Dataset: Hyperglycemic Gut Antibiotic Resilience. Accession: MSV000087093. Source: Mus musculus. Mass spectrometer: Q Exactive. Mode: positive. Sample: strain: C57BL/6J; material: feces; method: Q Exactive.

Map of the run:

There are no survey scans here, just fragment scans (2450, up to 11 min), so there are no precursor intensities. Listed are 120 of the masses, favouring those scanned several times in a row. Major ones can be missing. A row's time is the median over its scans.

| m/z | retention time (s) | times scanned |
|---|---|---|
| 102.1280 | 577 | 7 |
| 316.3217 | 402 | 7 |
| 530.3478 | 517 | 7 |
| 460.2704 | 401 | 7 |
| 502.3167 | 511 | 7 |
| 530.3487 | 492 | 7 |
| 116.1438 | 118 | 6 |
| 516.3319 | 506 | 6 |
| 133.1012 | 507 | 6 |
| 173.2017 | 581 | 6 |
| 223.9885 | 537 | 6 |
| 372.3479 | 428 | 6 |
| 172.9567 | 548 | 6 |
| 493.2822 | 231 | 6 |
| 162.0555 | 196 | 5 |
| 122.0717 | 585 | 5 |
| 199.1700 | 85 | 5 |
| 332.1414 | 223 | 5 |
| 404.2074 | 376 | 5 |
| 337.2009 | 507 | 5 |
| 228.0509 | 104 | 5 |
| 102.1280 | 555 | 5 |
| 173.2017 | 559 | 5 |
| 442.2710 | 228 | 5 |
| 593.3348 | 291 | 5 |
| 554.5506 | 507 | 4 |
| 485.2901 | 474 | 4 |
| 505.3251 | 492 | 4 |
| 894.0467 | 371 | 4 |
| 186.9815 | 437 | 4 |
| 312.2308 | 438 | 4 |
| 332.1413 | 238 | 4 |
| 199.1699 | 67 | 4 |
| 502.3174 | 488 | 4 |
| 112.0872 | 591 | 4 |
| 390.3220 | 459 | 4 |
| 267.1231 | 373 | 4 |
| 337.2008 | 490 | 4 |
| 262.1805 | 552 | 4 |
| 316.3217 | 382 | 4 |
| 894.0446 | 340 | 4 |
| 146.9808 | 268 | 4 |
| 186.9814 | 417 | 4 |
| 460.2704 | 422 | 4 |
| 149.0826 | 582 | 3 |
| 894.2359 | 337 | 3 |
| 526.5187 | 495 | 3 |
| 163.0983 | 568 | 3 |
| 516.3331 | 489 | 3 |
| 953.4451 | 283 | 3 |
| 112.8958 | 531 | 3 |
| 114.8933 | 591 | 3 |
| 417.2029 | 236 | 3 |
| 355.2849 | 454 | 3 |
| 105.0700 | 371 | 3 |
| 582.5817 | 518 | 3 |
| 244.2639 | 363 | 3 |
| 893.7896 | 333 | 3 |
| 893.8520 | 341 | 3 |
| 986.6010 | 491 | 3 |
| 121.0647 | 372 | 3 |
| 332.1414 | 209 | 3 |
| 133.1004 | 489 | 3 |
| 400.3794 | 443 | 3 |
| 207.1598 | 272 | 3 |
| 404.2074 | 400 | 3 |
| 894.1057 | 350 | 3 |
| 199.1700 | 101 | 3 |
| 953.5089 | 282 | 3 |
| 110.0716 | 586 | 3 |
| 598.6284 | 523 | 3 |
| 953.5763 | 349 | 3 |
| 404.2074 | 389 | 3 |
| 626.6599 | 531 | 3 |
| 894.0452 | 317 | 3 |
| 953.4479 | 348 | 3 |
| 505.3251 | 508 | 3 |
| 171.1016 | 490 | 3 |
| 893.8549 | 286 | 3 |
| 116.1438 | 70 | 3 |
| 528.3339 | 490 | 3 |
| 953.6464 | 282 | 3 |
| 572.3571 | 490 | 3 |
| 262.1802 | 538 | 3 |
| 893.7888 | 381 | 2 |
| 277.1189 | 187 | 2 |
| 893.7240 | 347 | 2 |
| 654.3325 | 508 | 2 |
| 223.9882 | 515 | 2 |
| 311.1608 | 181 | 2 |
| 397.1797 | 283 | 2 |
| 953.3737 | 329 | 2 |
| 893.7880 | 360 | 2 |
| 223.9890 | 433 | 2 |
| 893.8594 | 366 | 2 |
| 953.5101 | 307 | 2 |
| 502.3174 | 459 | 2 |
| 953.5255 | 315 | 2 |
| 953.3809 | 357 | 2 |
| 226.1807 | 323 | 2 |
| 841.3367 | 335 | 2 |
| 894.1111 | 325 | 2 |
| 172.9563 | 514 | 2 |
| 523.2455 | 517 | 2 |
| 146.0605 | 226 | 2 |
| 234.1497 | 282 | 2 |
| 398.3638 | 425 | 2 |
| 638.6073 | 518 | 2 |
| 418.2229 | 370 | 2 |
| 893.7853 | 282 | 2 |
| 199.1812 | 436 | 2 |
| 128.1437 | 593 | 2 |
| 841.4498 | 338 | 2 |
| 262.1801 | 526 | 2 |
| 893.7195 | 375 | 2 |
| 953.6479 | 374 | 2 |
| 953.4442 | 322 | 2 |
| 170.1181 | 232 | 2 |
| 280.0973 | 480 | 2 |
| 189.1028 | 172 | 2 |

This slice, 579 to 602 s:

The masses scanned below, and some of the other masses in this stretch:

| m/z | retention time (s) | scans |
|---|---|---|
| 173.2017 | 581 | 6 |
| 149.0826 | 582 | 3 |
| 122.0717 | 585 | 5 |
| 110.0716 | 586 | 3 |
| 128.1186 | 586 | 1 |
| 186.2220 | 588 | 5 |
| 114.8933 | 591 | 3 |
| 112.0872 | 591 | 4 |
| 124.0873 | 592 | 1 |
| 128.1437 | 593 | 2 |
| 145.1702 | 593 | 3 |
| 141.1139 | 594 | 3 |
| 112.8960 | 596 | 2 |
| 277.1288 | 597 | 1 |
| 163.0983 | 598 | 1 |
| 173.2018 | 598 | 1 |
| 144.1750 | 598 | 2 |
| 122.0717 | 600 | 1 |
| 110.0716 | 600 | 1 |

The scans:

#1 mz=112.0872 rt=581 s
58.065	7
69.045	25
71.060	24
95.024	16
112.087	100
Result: Ion formula C5H10N3+; adduct and structure open. May be an in-source fragment.
Peak formulas, by exact mass: 58.065: C3H8N+ (loss of C2H2N2); 69.045: C3H5N2+ (loss of C2H5N); 71.060: C3H7N2+ (loss of C2H3N); 112.087: precursor

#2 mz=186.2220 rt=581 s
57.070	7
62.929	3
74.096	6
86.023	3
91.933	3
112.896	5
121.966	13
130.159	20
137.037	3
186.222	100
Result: Ion formula C12H28N+; adduct and structure open. Class: Organonitrogen compounds.
Peak formulas, by exact mass: 57.070: C4H9+ (loss of C8H19N); 74.096: C4H12N+ (loss of C8H16); 130.159: C8H20N+ (loss of C4H8); 186.222: precursor

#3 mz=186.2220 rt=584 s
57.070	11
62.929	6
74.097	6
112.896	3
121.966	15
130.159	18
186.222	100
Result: Ion formula C12H28N+; adduct and structure open.
Peak formulas, by exact mass: 57.070: C4H9+ (loss of C8H19N); 74.097: C4H12N+ (loss of C8H16); 130.159: C8H20N+ (loss of C4H8); 186.222: precursor

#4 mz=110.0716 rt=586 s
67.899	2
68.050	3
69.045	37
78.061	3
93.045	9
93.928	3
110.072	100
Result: Ion formula C5H8N3+; adduct and structure open. This scan alone may not settle the call.
Peak formulas, by exact mass: 68.050: C4H6N+ (loss of CH2N2); 69.045: C3H5N2+ (loss of C2H3N); 93.045: C5H5N2+ (loss of NH3); 110.072: precursor

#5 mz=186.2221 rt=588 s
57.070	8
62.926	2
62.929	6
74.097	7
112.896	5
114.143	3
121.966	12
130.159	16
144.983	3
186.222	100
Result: Ion formula C12H28N+; adduct and structure open. Class: Organonitrogen compounds.
Peak formulas, by exact mass: 57.070: C4H9+ (loss of C8H19N); 74.097: C4H12N+ (loss of C8H16); 130.159: C8H20N+ (loss of C4H8); 186.222: precursor

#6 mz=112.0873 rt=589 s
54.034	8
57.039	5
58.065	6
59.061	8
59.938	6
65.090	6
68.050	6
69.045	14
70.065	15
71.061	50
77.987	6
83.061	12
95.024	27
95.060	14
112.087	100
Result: Ion formula C5H10N3+; adduct and structure open. May be an in-source fragment.
Peak formulas, by exact mass: 54.034: C3H4N+ (loss of C2H6N2); 58.065: C3H8N+ (loss of C2H2N2); 59.061: C2H7N2+ (loss of C3H3N); 68.050: C4H6N+ (loss of CH4N2); 69.045: C3H5N2+ (loss of C2H5N); 70.065: C4H8N+ (loss of CH2N2); 71.061: C3H7N2+ (loss of C2H3N); 83.061: C4H7N2+ (loss of CH3N); 95.060: C5H7N2+ (loss of NH3); 112.087: precursor

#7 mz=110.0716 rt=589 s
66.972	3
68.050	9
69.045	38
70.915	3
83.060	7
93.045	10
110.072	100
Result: Ion formula C5H8N3+; adduct and structure open.
Peak formulas, by exact mass: 68.050: C4H6N+ (loss of CH2N2); 69.045: C3H5N2+ (loss of C2H3N); 83.060: C4H7N2+ (loss of HCN); 93.045: C5H5N2+ (loss of NH3); 110.072: precursor

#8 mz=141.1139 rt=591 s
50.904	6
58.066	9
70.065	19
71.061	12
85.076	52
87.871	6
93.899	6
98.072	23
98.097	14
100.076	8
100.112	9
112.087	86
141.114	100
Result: Formula C6H12N4, ion [M+H]+. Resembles Methenamine (C1N2CN3CN1CN(C2)C3) but not peak for peak; possibly an isomer. (Triazinanes).
Peak formulas, by exact mass: 58.066: C3H8N+ (loss of C3H5N3); 71.061: C3H7N2+ (loss of C3H6N2); 85.076: C4H9N2+ (loss of C2H4N2); 98.072: C4H8N3+ (loss of C2H5N); 112.087: C5H10N3+ (loss of CH3N); 141.114: precursor

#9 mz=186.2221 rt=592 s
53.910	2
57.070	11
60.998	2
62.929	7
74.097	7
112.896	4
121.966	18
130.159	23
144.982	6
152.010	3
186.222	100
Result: Ion formula C12H28N+; adduct and structure open. Class: Organonitrogen compounds.
Peak formulas, by exact mass: 57.070: C4H9+ (loss of C8H19N); 74.097: C4H12N+ (loss of C8H16); 130.159: C8H20N+ (loss of C4H8); 186.222: precursor

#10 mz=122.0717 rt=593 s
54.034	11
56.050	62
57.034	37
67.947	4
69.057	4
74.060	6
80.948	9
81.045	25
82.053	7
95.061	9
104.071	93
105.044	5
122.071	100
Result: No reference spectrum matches. Formula: undetermined. By mass alone: 95.061 C5H7N2+, 81.045 C4H5N2+, 57.034 C3H5O+, 54.034 C3H4N+.

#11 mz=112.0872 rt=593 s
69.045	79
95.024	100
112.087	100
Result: Ion formula C5H10N3+; adduct and structure open. May be an in-source fragment.

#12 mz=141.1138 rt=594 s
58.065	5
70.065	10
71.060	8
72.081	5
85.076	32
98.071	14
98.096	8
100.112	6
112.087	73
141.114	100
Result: C6H12N4, seen as [M+H]+. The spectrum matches Methenamine, C1N2CN3CN1CN(C2)C3 (MSI level 2). Belongs to Triazinanes.
Peak formulas, by exact mass: 58.065: C3H8N+ (loss of C3H5N3); 71.060: C3H7N2+ (loss of C3H6N2); 85.076: C4H9N2+ (loss of C2H4N2); 98.071: C4H8N3+ (loss of C2H5N); 112.087: C5H10N3+ (loss of CH3N); 141.114: precursor

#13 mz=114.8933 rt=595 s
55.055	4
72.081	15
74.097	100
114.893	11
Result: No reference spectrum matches. Formula: undetermined.

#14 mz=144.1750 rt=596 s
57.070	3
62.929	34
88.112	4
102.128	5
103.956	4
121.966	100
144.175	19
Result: Best ion formula, uncertain: C9H22N+. Much of the strong signal is not assigned to this ion.

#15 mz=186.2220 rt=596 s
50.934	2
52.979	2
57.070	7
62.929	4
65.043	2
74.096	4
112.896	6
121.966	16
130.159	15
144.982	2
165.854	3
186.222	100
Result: Ion formula C12H28N+; adduct and structure open.

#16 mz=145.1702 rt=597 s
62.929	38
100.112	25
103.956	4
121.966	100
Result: Likely formula C8H20N2 ([M+H]+, ion C8H21N2+). Much of the strong signal is not assigned to this ion.

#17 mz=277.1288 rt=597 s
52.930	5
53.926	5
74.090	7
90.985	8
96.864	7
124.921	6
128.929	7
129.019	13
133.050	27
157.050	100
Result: [M+H]+ of C12H20O7, probably Triethyl citrate, CCOC(=O)CC(O)(CC(=O)OCC)C(=O)OCC. Class: Carboxylic acids and derivatives.
Peak formulas, by exact mass: 129.019: C5H5O4+ (loss of C7H16O3); 133.050: C5H9O4+ (loss of C7H12O3); 157.050: C7H9O4+ (loss of C5H12O3)
Possible structures for C12H20O7 [M+H]+ (probability): 0.89 Triethyl citrate, CCOC(=O)CC(O)(CC(=O)OCC)C(=O)OCC; 0.11 something else

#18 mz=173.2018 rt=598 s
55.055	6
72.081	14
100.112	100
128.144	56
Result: Likely formula C10H24N2 ([M+H]+, ion C10H25N2+). Class: Organonitrogen compounds.
Peak formulas, by exact mass: 55.055: C4H7+; 72.081: C4H10N+ (loss of C6H15N); 100.112: C6H14N+ (loss of C4H11N); 128.144: C8H18N+ (loss of C2H7N)

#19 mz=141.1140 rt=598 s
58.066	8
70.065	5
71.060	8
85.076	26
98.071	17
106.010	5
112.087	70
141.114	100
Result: [M+H]+, C6H12N4, C1N2CN3CN1CN(C2)C3, Methenamine [level 2]. (Triazinanes).
Peak formulas, by exact mass: 58.066: C3H8N+ (loss of C3H5N3); 71.060: C3H7N2+ (loss of C3H6N2); 85.076: C4H9N2+ (loss of C2H4N2); 98.071: C4H8N3+ (loss of C2H5N); 112.087: C5H10N3+ (loss of CH3N); 141.114: precursor

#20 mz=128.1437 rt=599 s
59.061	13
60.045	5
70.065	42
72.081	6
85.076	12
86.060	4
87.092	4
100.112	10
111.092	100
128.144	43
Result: Likely formula C8H17N ([M+H]+, ion C8H18N+). Much of the strong signal is not assigned to this ion.

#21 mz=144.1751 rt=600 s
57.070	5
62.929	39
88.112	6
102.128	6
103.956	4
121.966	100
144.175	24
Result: Best ion formula, uncertain: C9H22N+. Much of the strong signal is not assigned to this ion.

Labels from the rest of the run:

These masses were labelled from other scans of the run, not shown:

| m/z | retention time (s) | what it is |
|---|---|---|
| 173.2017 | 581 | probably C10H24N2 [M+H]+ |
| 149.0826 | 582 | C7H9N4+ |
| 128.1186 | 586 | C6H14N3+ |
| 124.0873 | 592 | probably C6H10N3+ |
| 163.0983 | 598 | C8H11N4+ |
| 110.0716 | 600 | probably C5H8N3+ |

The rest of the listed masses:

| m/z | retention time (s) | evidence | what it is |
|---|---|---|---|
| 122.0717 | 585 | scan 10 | unknown |
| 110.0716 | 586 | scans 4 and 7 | probably C5H8N3+ |
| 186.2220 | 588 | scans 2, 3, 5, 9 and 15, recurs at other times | C12H28N+ (perhaps background, or a peak's tail) |
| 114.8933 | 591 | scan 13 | unknown |
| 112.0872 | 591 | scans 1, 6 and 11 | C5H10N3+ |
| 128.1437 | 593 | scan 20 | probably C8H17N [M+H]+ (the spectrum may be mixed) |
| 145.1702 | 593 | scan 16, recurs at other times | probably C8H20N2 [M+H]+ (the spectrum may be mixed) (perhaps background, or a peak's tail) |
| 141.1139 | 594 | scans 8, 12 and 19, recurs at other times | putatively Methenamine, C6H12N4 [M+H]+, usually a lab contaminant (perhaps background, or a peak's tail) |
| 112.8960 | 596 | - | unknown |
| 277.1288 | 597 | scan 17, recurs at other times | likely Triethyl citrate, C12H20O7 [M+H]+, usually a lab contaminant (perhaps background, or a peak's tail) |
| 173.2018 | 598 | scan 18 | probably C10H24N2 [M+H]+ |
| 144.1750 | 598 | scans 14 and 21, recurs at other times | tentatively C9H22N+ (the spectrum may be mixed) (perhaps background, or a peak's tail) |
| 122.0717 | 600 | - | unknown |